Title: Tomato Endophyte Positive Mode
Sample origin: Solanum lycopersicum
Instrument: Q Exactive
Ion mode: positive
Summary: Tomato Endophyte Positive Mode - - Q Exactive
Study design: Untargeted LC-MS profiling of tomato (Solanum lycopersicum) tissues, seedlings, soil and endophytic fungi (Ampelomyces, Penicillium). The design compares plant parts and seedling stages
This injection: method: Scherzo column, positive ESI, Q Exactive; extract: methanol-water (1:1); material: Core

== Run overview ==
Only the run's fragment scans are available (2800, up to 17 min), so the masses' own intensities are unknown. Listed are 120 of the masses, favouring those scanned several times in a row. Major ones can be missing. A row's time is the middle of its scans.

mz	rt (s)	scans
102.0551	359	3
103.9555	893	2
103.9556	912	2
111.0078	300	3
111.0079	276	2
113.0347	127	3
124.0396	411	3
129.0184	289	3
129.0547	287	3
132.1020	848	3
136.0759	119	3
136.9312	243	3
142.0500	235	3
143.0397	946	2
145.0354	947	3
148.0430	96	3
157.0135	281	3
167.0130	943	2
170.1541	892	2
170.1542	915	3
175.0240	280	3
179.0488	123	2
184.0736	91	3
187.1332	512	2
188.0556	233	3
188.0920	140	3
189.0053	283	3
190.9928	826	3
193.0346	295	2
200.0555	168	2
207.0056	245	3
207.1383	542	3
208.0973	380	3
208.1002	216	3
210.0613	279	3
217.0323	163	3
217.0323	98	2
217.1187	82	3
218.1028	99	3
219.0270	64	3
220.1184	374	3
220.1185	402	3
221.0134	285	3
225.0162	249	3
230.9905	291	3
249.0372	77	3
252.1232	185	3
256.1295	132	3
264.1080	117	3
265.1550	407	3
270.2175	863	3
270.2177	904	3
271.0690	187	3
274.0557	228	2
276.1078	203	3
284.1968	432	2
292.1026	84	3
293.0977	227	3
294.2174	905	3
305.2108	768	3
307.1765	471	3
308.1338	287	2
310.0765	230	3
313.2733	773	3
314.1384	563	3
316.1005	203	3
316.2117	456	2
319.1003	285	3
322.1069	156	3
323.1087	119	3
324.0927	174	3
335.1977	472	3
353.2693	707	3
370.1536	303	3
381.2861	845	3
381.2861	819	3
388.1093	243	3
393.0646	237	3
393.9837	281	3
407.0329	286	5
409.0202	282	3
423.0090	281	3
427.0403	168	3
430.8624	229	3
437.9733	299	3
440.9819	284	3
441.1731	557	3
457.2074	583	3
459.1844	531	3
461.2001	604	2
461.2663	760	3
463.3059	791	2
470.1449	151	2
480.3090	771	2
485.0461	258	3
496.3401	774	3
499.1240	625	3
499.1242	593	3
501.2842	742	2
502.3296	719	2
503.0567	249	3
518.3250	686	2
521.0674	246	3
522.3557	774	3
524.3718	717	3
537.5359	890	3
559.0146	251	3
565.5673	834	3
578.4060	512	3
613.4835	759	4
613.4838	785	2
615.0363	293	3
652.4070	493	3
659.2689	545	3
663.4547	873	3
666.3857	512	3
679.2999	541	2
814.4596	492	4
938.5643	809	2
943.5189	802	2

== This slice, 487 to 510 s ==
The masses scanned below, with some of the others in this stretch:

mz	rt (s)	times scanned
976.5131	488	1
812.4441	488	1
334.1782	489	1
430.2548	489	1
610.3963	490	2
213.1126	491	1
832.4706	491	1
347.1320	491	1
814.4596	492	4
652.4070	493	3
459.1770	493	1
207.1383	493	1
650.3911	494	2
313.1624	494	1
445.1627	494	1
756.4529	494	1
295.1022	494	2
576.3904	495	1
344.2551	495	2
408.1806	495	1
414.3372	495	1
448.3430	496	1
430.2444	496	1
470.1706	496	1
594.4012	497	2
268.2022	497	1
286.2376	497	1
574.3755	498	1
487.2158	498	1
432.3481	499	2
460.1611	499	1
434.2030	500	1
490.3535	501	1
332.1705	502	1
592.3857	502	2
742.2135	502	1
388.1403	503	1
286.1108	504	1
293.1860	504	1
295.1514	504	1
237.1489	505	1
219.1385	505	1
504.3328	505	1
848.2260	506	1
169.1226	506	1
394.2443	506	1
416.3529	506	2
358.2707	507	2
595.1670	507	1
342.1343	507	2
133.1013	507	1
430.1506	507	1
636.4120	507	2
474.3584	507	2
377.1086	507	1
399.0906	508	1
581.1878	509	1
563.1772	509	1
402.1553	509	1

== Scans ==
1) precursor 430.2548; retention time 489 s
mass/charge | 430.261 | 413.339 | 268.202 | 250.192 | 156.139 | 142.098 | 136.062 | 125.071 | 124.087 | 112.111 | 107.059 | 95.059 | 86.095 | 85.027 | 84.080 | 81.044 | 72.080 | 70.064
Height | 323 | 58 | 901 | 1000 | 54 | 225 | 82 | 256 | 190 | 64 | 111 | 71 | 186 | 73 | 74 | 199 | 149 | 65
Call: C20H36N3O7+; most likely C20H35N3O7 as [M+H]+. No structure assigned. Estimated probability 0.95. Likely class: Fatty Acyls.
Assigned peaks:
268.202 C14H26N3O2+
250.192 C14H24N3O+
156.139 C9H18NO+
142.098 C6H12N3O+
125.071 C6H9N2O+
124.087 C6H10N3+
72.080 C4H10N+
70.064 C4H8N+
Chance of each structure for C20H35N3O7 [M+H]+:
0.22 CCCCCCCC(=O)NC(COC1OC(CO)C(O)C(O)C1O)Cc1cnc[nH]1 (in silico)
0.78 not listed

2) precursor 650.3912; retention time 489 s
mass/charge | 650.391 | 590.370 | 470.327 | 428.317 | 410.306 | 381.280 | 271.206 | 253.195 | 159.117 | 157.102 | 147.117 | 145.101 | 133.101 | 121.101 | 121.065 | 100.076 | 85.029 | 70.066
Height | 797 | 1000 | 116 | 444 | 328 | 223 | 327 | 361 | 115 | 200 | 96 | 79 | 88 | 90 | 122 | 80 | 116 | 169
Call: C35H56NO10+; most likely C35H55NO10 as [M+H]+. No structure assigned. Estimated probability 0.97. Likely class: Steroids and steroid derivatives.
Assigned peaks:
650.391 precursor
590.370 C33H52NO8+ (loss of C2H4O2)
470.327 C29H44NO4+
428.317 C27H42NO3+
410.306 C27H40NO2+
381.280 C26H37O2+
271.206 C19H27O+
253.195 C19H25+
159.117 C12H15+
157.102 C12H13+
147.117 C11H15+
145.101 C11H13+
133.101 C10H13+
121.101 C9H13+
121.065 C8H9O+
100.076 C5H10NO+
85.029 C4H5O2+
70.066 C4H8N+

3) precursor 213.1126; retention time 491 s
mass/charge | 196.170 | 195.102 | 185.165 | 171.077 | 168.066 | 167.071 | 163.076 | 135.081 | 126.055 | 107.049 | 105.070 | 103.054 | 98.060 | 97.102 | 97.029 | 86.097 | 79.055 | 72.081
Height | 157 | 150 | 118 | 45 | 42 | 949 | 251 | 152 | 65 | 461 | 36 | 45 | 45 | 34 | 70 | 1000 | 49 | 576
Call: Losses from the precursor: H2O to 195.102, C2H6O to 167.071. Small ions: 135.081 C9H11O+, 107.049 C7H7O+, 97.029 C5H5O2+, 72.081 C4H10N+.

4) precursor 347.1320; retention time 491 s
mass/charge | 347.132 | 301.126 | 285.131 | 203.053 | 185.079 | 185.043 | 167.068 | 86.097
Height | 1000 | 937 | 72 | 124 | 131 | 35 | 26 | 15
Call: C13H24NaO9+; most likely C13H24O9 as [M+Na]+. No structure assigned. Estimated probability 0.99.
Assigned peaks:
347.132 precursor
301.126 C12H22NaO7+ (loss of CH2O2)
285.131 C12H22NaO6+ (loss of CH2O3)
203.053 C6H12NaO6+
185.079 C7H14NaO4+
Chance of each structure for C13H24O9 [M+Na]+:
0.11 O=C(O)C(O)CCCCCOC1OC(CO)C(O)C(O)C1O (in silico)
0.89 not listed

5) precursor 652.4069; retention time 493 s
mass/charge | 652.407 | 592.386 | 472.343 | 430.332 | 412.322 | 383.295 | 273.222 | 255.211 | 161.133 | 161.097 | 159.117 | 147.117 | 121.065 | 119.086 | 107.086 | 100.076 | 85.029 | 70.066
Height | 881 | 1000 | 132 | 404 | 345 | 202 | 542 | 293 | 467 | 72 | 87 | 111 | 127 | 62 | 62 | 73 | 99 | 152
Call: C35H58NO10+; most likely C35H57NO10 as [M+H]+. No structure assigned. Estimated probability 0.98.
Assigned peaks:
652.407 precursor
592.386 C33H54NO8+ (loss of C2H4O2)
472.343 C29H46NO4+
430.332 C27H44NO3+
412.322 C27H42NO2+
383.295 C26H39O2+
273.222 C19H29O+
255.211 C19H27+
161.133 C12H17+
161.097 C11H13O+
159.117 C12H15+
147.117 C11H15+
121.065 C8H9O+
119.086 C9H11+
107.086 C8H11+
100.076 C5H10NO+
85.029 C4H5O2+
70.066 C4H8N+
Chance of each structure for C35H57NO10 [M+H]+:
0.11 CC(=O)OC1CC(CO)CNC12OC1CC3C4CCC5CC(OC6OC(CO)C(O)C(O)C6O)CCC5(C)C4CCC3(C)C1C2C (in silico)
0.89 not listed

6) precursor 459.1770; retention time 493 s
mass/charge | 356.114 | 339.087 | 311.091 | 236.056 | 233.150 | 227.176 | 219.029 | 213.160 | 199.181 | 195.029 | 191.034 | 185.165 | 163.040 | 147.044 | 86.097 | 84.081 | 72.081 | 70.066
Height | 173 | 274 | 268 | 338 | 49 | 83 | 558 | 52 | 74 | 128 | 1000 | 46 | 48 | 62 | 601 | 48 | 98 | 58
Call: Tentative formulas, best first: C23H27N2O8+, score 0.55. Top candidate: [M+H]+ of C23H26N2O8. Under C23H27N2O8+: assigned ions: 356.114 C19H18NO6+, 339.087 C19H15O6+, 311.091 C18H15O5+, 236.056 C11H10NO5+, 219.029 C11H7O5+, 213.160 C11H21N2O2+, 195.029 C9H7O5+, 191.034 C10H7O4+, 163.040 C9H7O3+, 147.044 C9H7O2+, 86.097 C5H12N+, 84.081 C5H10N+, 72.081 C4H10N+, 70.066 C4H8N+.

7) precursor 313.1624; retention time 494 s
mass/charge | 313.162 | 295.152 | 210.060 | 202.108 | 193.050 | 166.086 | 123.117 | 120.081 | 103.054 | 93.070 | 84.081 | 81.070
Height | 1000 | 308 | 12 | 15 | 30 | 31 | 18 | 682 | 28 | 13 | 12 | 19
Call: Formula C12H20N6O4 ([M+H]+), rings plus double bonds: 6. No structure assigned.
Assigned peaks:
313.162 precursor
295.152 C12H19N6O3+ (loss of H2O)
166.086 C9H12NO2+
120.081 C8H10N+
103.054 C8H7+

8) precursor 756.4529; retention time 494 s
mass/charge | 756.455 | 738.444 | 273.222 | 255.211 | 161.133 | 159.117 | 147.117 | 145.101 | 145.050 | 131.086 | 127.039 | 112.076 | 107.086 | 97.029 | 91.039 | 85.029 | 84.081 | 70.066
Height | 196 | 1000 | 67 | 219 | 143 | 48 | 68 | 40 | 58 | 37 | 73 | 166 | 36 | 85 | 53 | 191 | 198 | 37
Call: C39H66NO13+; most likely C39H65NO13 as [M+H]+. No structure assigned. Estimated probability 0.99. Likely class: Steroids and steroid derivatives.
Assigned peaks:
756.455 precursor
738.444 C39H64NO12+ (loss of H2O)
273.222 C19H29O+
255.211 C19H27+
161.133 C12H17+
159.117 C12H15+
147.117 C11H15+
145.101 C11H13+
145.050 C6H9O4+
127.039 C6H7O3+
112.076 C6H10NO+
97.029 C5H5O2+
91.039 C3H7O3+
85.029 C4H5O2+
84.081 C5H10N+
Chance of each structure for C39H65NO13 [M+H]+:
0.07 CC1CNC2(OC3CC4C5CCC6CC(OC7OC(CO)C(OC8OC(CO)C(O)C(O)C8O)C(O)C7O)CCC6(C)C5CCC4(C)C3C2C)C(O)C1 (in silico)
0.06 CC1CNC2(OC3CC4C5CCC6CC(OC7OC(CO)C(O)C(O)C7OC7OC(CO)C(O)C(O)C7O)CCC6(C)C5CCC4(C)C3C2C)C(O)C1 (in silico)
0.87 not listed

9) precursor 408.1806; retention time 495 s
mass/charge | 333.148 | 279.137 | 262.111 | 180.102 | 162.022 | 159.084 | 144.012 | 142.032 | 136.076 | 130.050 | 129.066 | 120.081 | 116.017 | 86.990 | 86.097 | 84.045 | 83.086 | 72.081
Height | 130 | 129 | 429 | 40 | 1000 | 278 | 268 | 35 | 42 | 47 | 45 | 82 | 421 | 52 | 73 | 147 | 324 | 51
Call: C16H30N3O7S+; most likely C16H29N3O7S as [M+H]+. No structure assigned. Estimated probability 0.98.
Assigned peaks:
333.148 C14H25N2O5S+ (loss of C2H5NO2)
279.137 C11H23N2O4S+
262.111 C11H20NO4S+
162.022 C5H8NO3S+
159.084 C8H15OS+
144.012 C5H6NO2S+
136.076 C8H10NO+
130.050 C5H8NO3+
129.066 C5H9N2O2+
120.081 C8H10N+
116.017 C4H6NOS+
86.990 C3H3OS+
86.097 C5H12N+
84.045 C4H6NO+
83.086 C6H11+
72.081 C4H10N+

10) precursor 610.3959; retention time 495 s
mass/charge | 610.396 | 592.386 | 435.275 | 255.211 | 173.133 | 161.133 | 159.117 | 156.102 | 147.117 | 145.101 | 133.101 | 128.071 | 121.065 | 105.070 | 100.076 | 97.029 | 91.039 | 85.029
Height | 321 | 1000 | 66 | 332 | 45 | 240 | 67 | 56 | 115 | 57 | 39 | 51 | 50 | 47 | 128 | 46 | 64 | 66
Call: C33H56NO9+; most likely C33H55NO9 as [M+H]+. No structure assigned. Estimated probability 0.99.
Assigned peaks:
610.396 precursor
592.386 C33H54NO8+ (loss of H2O)
435.275 C25H39O6+
255.211 C19H27+
173.133 C13H17+
161.133 C12H17+
159.117 C12H15+
156.102 C8H14NO2+
147.117 C11H15+
145.101 C11H13+
128.071 C6H10NO2+
121.065 C8H9O+
105.070 C8H9+
100.076 C5H10NO+
97.029 C5H5O2+
91.039 C3H7O3+
85.029 C4H5O2+
Chance of each structure for C33H55NO9 [M+H]+:
0.14 CC1C2C(CC3C4CCC5CC(OC6OC(CO)C(O)C(O)C6O)CCC5(C)C4CCC32C)OC12NCC(CO)CC2O (in silico)
0.86 not listed

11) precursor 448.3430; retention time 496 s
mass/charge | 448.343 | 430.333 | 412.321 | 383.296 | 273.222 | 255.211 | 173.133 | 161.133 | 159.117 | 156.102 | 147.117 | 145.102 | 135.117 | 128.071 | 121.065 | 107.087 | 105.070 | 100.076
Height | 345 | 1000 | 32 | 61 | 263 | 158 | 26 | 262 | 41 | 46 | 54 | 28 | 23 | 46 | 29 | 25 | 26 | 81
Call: Composition C27H46NO4+; not identified further. Estimated probability 1.00. Likely class: Steroids and steroid derivatives.
Assigned peaks:
448.343 precursor
430.333 C27H44NO3+ (loss of H2O)
383.296 C26H39O2+
273.222 C19H29O+
255.211 C19H27+
161.133 C12H17+
159.117 C12H15+
156.102 C8H14NO2+
147.117 C11H15+
128.071 C6H10NO2+
100.076 C5H10NO+

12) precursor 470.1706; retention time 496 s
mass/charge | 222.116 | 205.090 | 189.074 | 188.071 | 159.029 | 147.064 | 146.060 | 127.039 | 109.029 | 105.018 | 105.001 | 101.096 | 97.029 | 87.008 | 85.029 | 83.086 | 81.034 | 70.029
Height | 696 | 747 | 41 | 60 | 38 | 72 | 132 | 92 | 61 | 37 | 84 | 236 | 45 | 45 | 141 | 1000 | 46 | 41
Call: Small ions: 127.039 C6H7O3+, 109.029 C6H5O2+, 101.096 C6H13O+, 85.029 C4H5O2+, 83.086 C6H11+.

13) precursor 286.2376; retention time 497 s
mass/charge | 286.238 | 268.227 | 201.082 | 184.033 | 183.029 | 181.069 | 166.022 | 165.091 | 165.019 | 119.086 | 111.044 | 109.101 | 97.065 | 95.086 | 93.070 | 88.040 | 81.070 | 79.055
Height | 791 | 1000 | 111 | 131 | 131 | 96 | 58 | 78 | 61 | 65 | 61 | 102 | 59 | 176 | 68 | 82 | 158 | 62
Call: Composition C16H32NO3+; not identified further. Estimated probability 0.99.
Assigned peaks:
286.238 precursor
268.227 C16H30NO2+ (loss of H2O)
119.086 C9H11+
111.044 C6H7O2+
109.101 C8H13+
97.065 C6H9O+
95.086 C7H11+
93.070 C7H9+
88.040 C3H6NO2+
81.070 C6H9+
79.055 C6H7+

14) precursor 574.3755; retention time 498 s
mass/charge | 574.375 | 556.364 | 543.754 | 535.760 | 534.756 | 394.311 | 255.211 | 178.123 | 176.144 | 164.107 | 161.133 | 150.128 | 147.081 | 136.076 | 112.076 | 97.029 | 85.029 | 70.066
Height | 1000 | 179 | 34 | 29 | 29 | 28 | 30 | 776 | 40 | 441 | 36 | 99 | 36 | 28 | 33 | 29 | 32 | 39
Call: C33H52NO7+; most likely C33H51NO7 as [M+H]+. No structure assigned. A better scan would help confirm this. Estimated probability 0.71.
Assigned peaks:
574.375 precursor
556.364 C33H50NO6+ (loss of H2O)
178.123 C11H16NO+
176.144 C12H18N+
164.107 C10H14NO+
161.133 C12H17+
150.128 C10H16N+
147.081 C10H11O+
112.076 C6H10NO+
85.029 C4H5O2+
70.066 C4H8N+

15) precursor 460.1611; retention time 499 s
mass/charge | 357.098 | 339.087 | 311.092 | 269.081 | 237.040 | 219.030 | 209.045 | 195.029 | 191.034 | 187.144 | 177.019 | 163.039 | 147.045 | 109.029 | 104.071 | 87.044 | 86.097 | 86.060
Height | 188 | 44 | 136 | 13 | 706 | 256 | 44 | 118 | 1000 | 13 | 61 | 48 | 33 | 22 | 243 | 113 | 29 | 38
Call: Composition C23H26NO9+; not identified further. Estimated probability 0.93.
Assigned peaks:
357.098 C19H17O7+
339.087 C19H15O6+
311.092 C18H15O5+
237.040 C11H9O6+
219.030 C11H7O5+
209.045 C10H9O5+
195.029 C9H7O5+
191.034 C10H7O4+
177.019 C9H5O4+
163.039 C9H7O3+
104.071 C4H10NO2+
87.044 C4H7O2+

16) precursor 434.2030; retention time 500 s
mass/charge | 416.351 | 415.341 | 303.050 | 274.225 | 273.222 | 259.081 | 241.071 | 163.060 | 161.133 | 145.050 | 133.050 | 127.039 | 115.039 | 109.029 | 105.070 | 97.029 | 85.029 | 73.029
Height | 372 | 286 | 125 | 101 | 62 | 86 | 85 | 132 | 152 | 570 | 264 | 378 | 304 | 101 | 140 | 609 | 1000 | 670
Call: Composition C19H32NO10+; not identified further. Estimated probability 1.00. Likely class: Organooxygen compounds.
Assigned peaks:
259.081 C11H15O7+
241.071 C11H13O6+
163.060 C6H11O5+
161.133 C12H17+
145.050 C6H9O4+
133.050 C5H9O4+
127.039 C6H7O3+
115.039 C5H7O3+
109.029 C6H5O2+
105.070 C8H9+
97.029 C5H5O2+
85.029 C4H5O2+
73.029 C3H5O2+

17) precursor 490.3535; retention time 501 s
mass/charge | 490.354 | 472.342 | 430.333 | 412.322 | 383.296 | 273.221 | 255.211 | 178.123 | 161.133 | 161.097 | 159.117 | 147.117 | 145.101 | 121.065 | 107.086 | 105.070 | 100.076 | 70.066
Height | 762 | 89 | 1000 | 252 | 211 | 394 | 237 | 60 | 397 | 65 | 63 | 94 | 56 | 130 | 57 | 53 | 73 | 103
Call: Composition C29H48NO5+; not identified further. Estimated probability 1.00.
Assigned peaks:
490.354 precursor
472.342 C29H46NO4+ (loss of H2O)
430.333 C27H44NO3+ (loss of C2H4O2)
412.322 C27H42NO2+ (loss of C2H6O3)
383.296 C26H39O2+
273.221 C19H29O+
255.211 C19H27+
178.123 C11H16NO+
161.133 C12H17+
161.097 C11H13O+
159.117 C12H15+
147.117 C11H15+
145.101 C11H13+
121.065 C8H9O+
107.086 C8H11+
105.070 C8H9+
100.076 C5H10NO+
70.066 C4H8N+

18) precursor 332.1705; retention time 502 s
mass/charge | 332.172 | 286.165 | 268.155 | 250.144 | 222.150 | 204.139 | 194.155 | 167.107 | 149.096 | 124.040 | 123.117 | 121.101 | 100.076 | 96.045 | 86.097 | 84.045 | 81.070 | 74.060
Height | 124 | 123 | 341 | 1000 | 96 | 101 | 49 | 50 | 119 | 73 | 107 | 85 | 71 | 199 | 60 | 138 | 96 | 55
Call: Composition C15H26NO7+; not identified further. Estimated probability 0.98. Likely class: Carboxylic acids and derivatives.
Assigned peaks:
332.172 precursor
286.165 C14H24NO5+ (loss of CH2O2)
268.155 C14H22NO4+ (loss of CH2O2 + H2O)
250.144 C14H20NO3+
222.150 C13H20NO2+
204.139 C13H18NO+
194.155 C12H20NO+
167.107 C10H15O2+
149.096 C10H13O+
124.040 C6H6NO2+
123.117 C9H15+
121.101 C9H13+
100.076 C5H10NO+
96.045 C5H6NO+
86.097 C5H12N+
84.045 C4H6NO+
81.070 C6H9+
74.060 C3H8NO+

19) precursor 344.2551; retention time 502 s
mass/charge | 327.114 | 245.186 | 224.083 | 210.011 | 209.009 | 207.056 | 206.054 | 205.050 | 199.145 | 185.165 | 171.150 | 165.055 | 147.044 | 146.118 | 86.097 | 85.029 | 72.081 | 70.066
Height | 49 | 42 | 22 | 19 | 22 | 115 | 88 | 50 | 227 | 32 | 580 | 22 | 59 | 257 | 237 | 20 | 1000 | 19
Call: C17H34N3O4+; most likely C17H33N3O4 as [M+H]+. No structure assigned. Estimated probability 0.97.
Assigned peaks:
245.186 C12H25N2O3+ (loss of C5H9NO)
199.145 C10H19N2O2+
171.150 C9H19N2O+
147.044 C9H7O2+
146.118 C7H16NO2+
86.097 C5H12N+
72.081 C4H10N+
Chance of each structure for C17H33N3O4 [M+H]+:
0.10 CCC(C)C(NC(=O)C(NC(=O)C(N)C(C)C)C(C)C)C(=O)OC (in silico)
0.90 not listed

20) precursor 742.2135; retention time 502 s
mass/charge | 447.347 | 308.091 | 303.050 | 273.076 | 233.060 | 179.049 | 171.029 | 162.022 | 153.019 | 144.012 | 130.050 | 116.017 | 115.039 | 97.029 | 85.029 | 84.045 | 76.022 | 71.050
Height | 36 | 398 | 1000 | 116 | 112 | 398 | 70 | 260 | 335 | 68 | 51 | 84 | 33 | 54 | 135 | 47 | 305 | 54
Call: Small ions: 130.050 C5H8NO3+, 97.029 C5H5O2+, 85.029 C4H5O2+, 71.050 C4H7O+.

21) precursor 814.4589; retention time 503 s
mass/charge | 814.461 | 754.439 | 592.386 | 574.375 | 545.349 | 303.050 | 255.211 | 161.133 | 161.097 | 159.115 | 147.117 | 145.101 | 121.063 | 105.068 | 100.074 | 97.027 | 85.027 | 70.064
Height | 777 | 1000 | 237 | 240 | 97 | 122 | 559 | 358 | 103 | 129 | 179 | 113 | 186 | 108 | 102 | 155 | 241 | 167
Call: C41H68NO15+; most likely C41H67NO15 as [M+H]+. No structure assigned. Estimated probability 0.75. Likely class: Steroids and steroid derivatives.
Assigned peaks:
814.461 precursor
754.439 C39H64NO13+ (loss of C2H4O2)
592.386 C33H54NO8+
574.375 C33H52NO7+
545.349 C32H49O7+
303.050 C15H11O7+
255.211 C19H27+
161.133 C12H17+
161.097 C11H13O+
147.117 C11H15+
145.101 C11H13+
70.064 C4H8N+

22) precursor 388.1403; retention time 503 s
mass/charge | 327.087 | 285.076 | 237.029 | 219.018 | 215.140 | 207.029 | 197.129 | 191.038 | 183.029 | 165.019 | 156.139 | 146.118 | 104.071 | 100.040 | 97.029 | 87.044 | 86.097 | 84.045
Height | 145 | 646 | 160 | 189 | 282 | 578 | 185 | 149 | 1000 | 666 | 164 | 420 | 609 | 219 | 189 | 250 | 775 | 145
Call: Small ions: 156.139 C9H18NO+, 146.118 C7H16NO2+, 104.071 C4H10NO2+, 100.040 C4H6NO2+, 97.029 C5H5O2+, 87.044 C4H7O2+, 86.097 C5H12N+, 84.045 C4H6NO+.

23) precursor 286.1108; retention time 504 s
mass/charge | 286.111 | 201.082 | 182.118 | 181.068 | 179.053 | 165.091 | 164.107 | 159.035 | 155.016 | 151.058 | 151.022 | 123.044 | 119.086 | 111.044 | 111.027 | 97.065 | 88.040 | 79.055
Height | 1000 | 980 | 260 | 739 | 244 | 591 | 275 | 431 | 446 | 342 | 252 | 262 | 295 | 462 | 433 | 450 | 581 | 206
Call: C13H20NO4S+; most likely C13H19NO4S as [M+H]+. No structure assigned. Estimated probability 0.73. Likely class: Carboxylic acids and derivatives.
Assigned peaks:
286.111 precursor
182.118 C10H16NO2+
181.068 C10H13OS+
179.053 C10H11OS+
165.091 C10H13O2+
164.107 C10H14NO+
155.016 C7H7O2S+
151.058 C9H11S+
151.022 C8H7OS+
123.044 C7H7O2+
119.086 C9H11+
111.044 C6H7O2+
111.027 C6H7S+
97.065 C6H9O+
88.040 C3H6NO2+
79.055 C6H7+

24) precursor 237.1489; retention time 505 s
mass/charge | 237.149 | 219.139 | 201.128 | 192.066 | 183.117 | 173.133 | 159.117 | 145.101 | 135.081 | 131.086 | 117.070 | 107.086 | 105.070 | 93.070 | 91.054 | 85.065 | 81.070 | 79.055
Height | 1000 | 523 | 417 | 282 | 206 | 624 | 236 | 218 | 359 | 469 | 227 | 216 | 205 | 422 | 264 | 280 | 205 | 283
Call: Level 3: related to the [M+H]+ ion of 8-[3-oxo-2-[(E)-pent-2-enyl]cyclopenten-1-yl]octanoic acid, CCC=CCC1=C(CCCCCCCC(=O)O)CCC1=O, with -C4H8 (-56.0626 Da). That gives C14H20O3 ([M+H]+). The formula is firmer than the structure.
Assigned peaks:
237.149 precursor
219.139 C14H19O2+ (loss of H2O)
201.128 C14H17O+ (loss of 2 H2O)
183.117 C14H15+ (loss of 3 H2O)
173.133 C13H17+ (loss of CH2O2 + H2O)
159.117 C12H15+ (loss of C2H6O3)
145.101 C11H13+ (loss of C3H8O3)
135.081 C9H11O+
131.086 C10H11+
117.070 C9H9+
107.086 C8H11+
105.070 C8H9+
93.070 C7H9+
91.054 C7H7+
81.070 C6H9+
79.055 C6H7+

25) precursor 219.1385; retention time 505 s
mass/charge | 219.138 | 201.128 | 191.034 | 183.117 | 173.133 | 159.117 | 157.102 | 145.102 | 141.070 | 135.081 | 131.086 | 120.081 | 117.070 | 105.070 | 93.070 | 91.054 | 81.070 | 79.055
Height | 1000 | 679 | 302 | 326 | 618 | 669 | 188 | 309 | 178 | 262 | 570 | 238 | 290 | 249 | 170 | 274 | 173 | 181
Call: Comes out with scan 24, and the two masses fit one molecule, C14H20O3, as [M+H]+ there and [M+H-H2O]+ here. The ion is then C14H19O2+.
Assigned peaks:
219.138 precursor
201.128 C14H17O+ (loss of H2O)
183.117 C14H15+ (loss of 2 H2O)
173.133 C13H17+ (loss of CH2O2)
159.117 C12H15+ (loss of C2H4O2)
157.102 C12H13+ (loss of C2H6O2)
145.102 C11H13+ (loss of C3H6O2)
141.070 C11H9+
135.081 C9H11O+ (loss of C5H8O)
131.086 C10H11+ (loss of C4H8O2)
117.070 C9H9+
105.070 C8H9+
93.070 C7H9+
91.054 C7H7+
81.070 C6H9+
79.055 C6H7+

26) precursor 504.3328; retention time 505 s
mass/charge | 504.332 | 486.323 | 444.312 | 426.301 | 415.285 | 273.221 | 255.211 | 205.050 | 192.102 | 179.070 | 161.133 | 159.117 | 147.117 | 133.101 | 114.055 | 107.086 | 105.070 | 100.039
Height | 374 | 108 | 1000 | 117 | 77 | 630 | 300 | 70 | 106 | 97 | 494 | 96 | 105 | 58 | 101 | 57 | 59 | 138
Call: Composition C29H46NO6+; not identified further. Estimated probability 1.00. Likely class: Steroids and steroid derivatives.
Assigned peaks:
504.332 precursor
486.323 C29H44NO5+ (loss of H2O)
444.312 C27H42NO4+ (loss of C2H4O2)
426.301 C27H40NO3+ (loss of C2H6O3)
415.285 C26H39O4+ (loss of C3H7NO2)
273.221 C19H29O+
255.211 C19H27+
205.050 C11H9O4+
192.102 C11H14NO2+
179.070 C10H11O3+
161.133 C12H17+
159.117 C12H15+
147.117 C11H15+
133.101 C10H13+
114.055 C5H8NO2+
107.086 C8H11+
105.070 C8H9+
100.039 C4H6NO2+

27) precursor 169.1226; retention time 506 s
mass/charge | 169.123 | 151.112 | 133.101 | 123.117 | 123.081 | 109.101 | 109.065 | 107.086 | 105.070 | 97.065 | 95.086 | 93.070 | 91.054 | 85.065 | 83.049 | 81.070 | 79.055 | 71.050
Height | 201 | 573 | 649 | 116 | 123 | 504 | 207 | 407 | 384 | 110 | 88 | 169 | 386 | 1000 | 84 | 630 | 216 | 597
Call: Composition C10H17O2+; not identified further. Estimated probability 1.00.
Assigned peaks:
169.123 precursor
151.112 C10H15O+ (loss of H2O)
133.101 C10H13+ (loss of 2 H2O)
123.117 C9H15+ (loss of CH2O2)
123.081 C8H11O+ (loss of C2H6O)
109.101 C8H13+ (loss of C2H4O2)
109.065 C7H9O+ (loss of C3H8O)
107.086 C8H11+ (loss of C2H6O2)
105.070 C8H9+
97.065 C6H9O+ (loss of C4H8O)
95.086 C7H11+ (loss of C3H6O2)
93.070 C7H9+ (loss of C3H8O2)
91.054 C7H7+
85.065 C5H9O+ (loss of C5H8O)
83.049 C5H7O+ (loss of C5H10O)
81.070 C6H9+ (loss of C4H8O2)
79.055 C6H7+ (loss of C4H10O2)
71.050 C4H7O+ (loss of C6H10O)

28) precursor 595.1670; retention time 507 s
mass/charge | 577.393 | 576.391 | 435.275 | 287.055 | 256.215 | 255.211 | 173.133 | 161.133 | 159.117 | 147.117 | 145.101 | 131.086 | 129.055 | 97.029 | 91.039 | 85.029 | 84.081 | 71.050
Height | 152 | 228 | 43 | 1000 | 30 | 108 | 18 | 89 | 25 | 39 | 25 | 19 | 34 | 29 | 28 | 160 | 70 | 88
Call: Composition C27H31O15+; not identified further. Estimated probability 1.00. Likely class: Flavonoids.
Assigned peaks:
287.055 C15H11O6+
255.211 C19H27+
161.133 C12H17+
85.029 C4H5O2+
71.050 C4H7O+

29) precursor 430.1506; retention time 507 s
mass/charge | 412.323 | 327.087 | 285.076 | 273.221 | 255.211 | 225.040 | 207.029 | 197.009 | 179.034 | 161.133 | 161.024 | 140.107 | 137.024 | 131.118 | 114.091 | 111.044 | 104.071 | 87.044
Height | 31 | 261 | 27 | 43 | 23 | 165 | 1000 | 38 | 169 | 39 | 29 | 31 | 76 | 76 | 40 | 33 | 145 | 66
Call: C22H24NO8+; most likely C22H23NO8 as [M+H]+. No structure assigned. Estimated probability 0.90.
Assigned peaks:
327.087 C18H15O6+
225.040 C10H9O6+
207.029 C10H7O5+
179.034 C9H7O4+
137.024 C7H5O3+
104.071 C4H10NO2+
87.044 C4H7O2+

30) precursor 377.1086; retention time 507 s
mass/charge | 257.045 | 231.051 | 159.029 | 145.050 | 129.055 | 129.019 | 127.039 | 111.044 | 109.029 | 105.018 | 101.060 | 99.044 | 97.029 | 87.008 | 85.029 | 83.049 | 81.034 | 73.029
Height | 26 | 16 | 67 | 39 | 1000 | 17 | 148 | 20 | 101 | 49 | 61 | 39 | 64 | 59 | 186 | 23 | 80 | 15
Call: Composition C15H21O11+; not identified further. Estimated probability 0.99.
Assigned peaks:
159.029 C6H7O5+
129.055 C6H9O3+
127.039 C6H7O3+
109.029 C6H5O2+
105.018 C3H5O4+
101.060 C5H9O2+
97.029 C5H5O2+
87.008 C3H3O3+
85.029 C4H5O2+
81.034 C5H5O+

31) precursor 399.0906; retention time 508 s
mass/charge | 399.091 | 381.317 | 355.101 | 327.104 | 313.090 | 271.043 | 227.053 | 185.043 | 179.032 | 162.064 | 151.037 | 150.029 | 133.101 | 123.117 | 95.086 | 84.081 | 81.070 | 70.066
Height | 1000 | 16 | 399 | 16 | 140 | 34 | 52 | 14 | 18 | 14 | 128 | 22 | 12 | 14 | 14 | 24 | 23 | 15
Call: C15H20NaO11+; most likely C15H20O11 as [M+Na]+. No structure assigned. Estimated probability 0.97.
Assigned peaks:
399.091 precursor
355.101 C14H20NaO9+ (loss of CO2)
327.104 C13H20NaO8+ (loss of C2O3)
313.090 C12H18NaO8+ (loss of C3H2O3)
271.043 C9H12NaO8+
227.053 C8H12NaO6+
179.032 C7H8NaO4+
151.037 C6H8NaO3+
81.070 C6H9+
Chance of each structure for C15H20O11 [M+Na]+:
0.44 Furaneol 4-(6-malonylglucoside), CC1=C(OC2OC(COC(=O)CC(=O)O)C(O)C(O)C2O)C(=O)C(C)O1
0.08 CC1=C(OC2OC(COC(=O)CC(=O)O)C(O)C(O)C2O)OC(C)C1=O
0.48 not listed

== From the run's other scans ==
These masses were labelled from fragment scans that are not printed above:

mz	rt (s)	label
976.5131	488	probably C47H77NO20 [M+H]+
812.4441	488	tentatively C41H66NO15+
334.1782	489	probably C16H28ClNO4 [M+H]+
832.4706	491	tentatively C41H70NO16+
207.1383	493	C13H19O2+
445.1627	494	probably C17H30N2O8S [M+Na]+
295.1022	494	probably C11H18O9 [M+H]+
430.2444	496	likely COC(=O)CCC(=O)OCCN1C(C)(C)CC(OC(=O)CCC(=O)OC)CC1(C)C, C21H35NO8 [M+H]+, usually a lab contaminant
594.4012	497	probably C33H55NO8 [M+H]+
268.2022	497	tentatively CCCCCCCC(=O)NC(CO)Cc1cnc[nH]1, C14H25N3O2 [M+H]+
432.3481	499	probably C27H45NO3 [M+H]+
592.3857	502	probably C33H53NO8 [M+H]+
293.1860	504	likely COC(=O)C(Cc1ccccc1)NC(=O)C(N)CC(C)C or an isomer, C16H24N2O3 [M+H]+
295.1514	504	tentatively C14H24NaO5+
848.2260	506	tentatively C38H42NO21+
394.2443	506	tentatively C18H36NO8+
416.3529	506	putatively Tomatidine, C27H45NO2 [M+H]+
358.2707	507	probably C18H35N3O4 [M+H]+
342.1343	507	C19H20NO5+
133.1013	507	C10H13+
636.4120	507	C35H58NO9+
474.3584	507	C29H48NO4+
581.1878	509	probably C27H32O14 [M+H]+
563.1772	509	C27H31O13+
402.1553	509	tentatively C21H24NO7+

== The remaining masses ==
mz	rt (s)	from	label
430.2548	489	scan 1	probably C20H35N3O7 [M+H]+
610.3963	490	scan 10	probably C33H55NO9 [M+H]+
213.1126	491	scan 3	not assigned
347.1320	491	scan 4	probably C13H24O9 [M+Na]+
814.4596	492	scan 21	probably C41H67NO15 [M+H]+
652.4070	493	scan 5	probably C35H57NO10 [M+H]+
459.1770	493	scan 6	not assigned
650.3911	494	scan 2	probably C35H55NO10 [M+H]+
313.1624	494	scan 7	probably C12H20N6O4 [M+H]+
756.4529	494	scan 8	probably C39H65NO13 [M+H]+
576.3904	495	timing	probably [M+H-H2O]+ of the molecule that gives 594.4012 (C33H55NO8)
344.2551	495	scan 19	probably C17H33N3O4 [M+H]+
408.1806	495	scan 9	probably C16H29N3O7S [M+H]+
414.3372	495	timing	probably [M+H-H2O]+ of the molecule that gives 432.3481 (C27H45NO3)
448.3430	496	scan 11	C27H46NO4+
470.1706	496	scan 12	not assigned
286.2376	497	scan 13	C16H32NO3+
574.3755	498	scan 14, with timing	probably [M+H-H2O]+ of the molecule that gives 592.3857 (C33H53NO8)
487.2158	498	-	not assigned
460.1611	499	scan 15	C23H26NO9+
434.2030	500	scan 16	C19H32NO10+
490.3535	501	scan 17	C29H48NO5+
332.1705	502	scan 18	C15H26NO7+
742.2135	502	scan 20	not assigned
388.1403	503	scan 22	not assigned
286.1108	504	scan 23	probably C13H19NO4S [M+H]+
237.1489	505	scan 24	probably C14H20O3 [M+H]+
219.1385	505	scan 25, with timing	probably [M+H-H2O]+ of the molecule that gives 237.1489 (C14H20O3)
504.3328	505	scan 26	C29H46NO6+
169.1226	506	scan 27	C10H17O2+
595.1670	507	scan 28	C27H31O15+
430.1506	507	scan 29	probably C22H23NO8 [M+H]+
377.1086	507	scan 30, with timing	probably [M+H]+ of the molecule that gives 399.0906 (C15H20O11)
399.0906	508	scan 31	probably C15H20O11 [M+Na]+

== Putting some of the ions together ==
- At 497 s, 2 masses probably come from one molecule, C33H55NO8: 594.4012 [M+H]+ and 576.3904 [M+H-H2O]+.
- At 499 s, 2 masses probably come from one molecule, C27H45NO3: 432.3481 [M+H]+ and 414.3372 [M+H-H2O]+.
- At 502 s, 2 masses probably come from one molecule, C33H53NO8: 592.3857 [M+H]+ and 574.3755 [M+H-H2O]+.
- At 505 s, 2 masses probably come from one molecule, C14H20O3: 237.1489 [M+H]+ and 219.1385 [M+H-H2O]+.
- At 508 s, 2 masses probably come from one molecule, C15H20O11: 399.0906 [M+Na]+ and 377.1086 [M+H]+.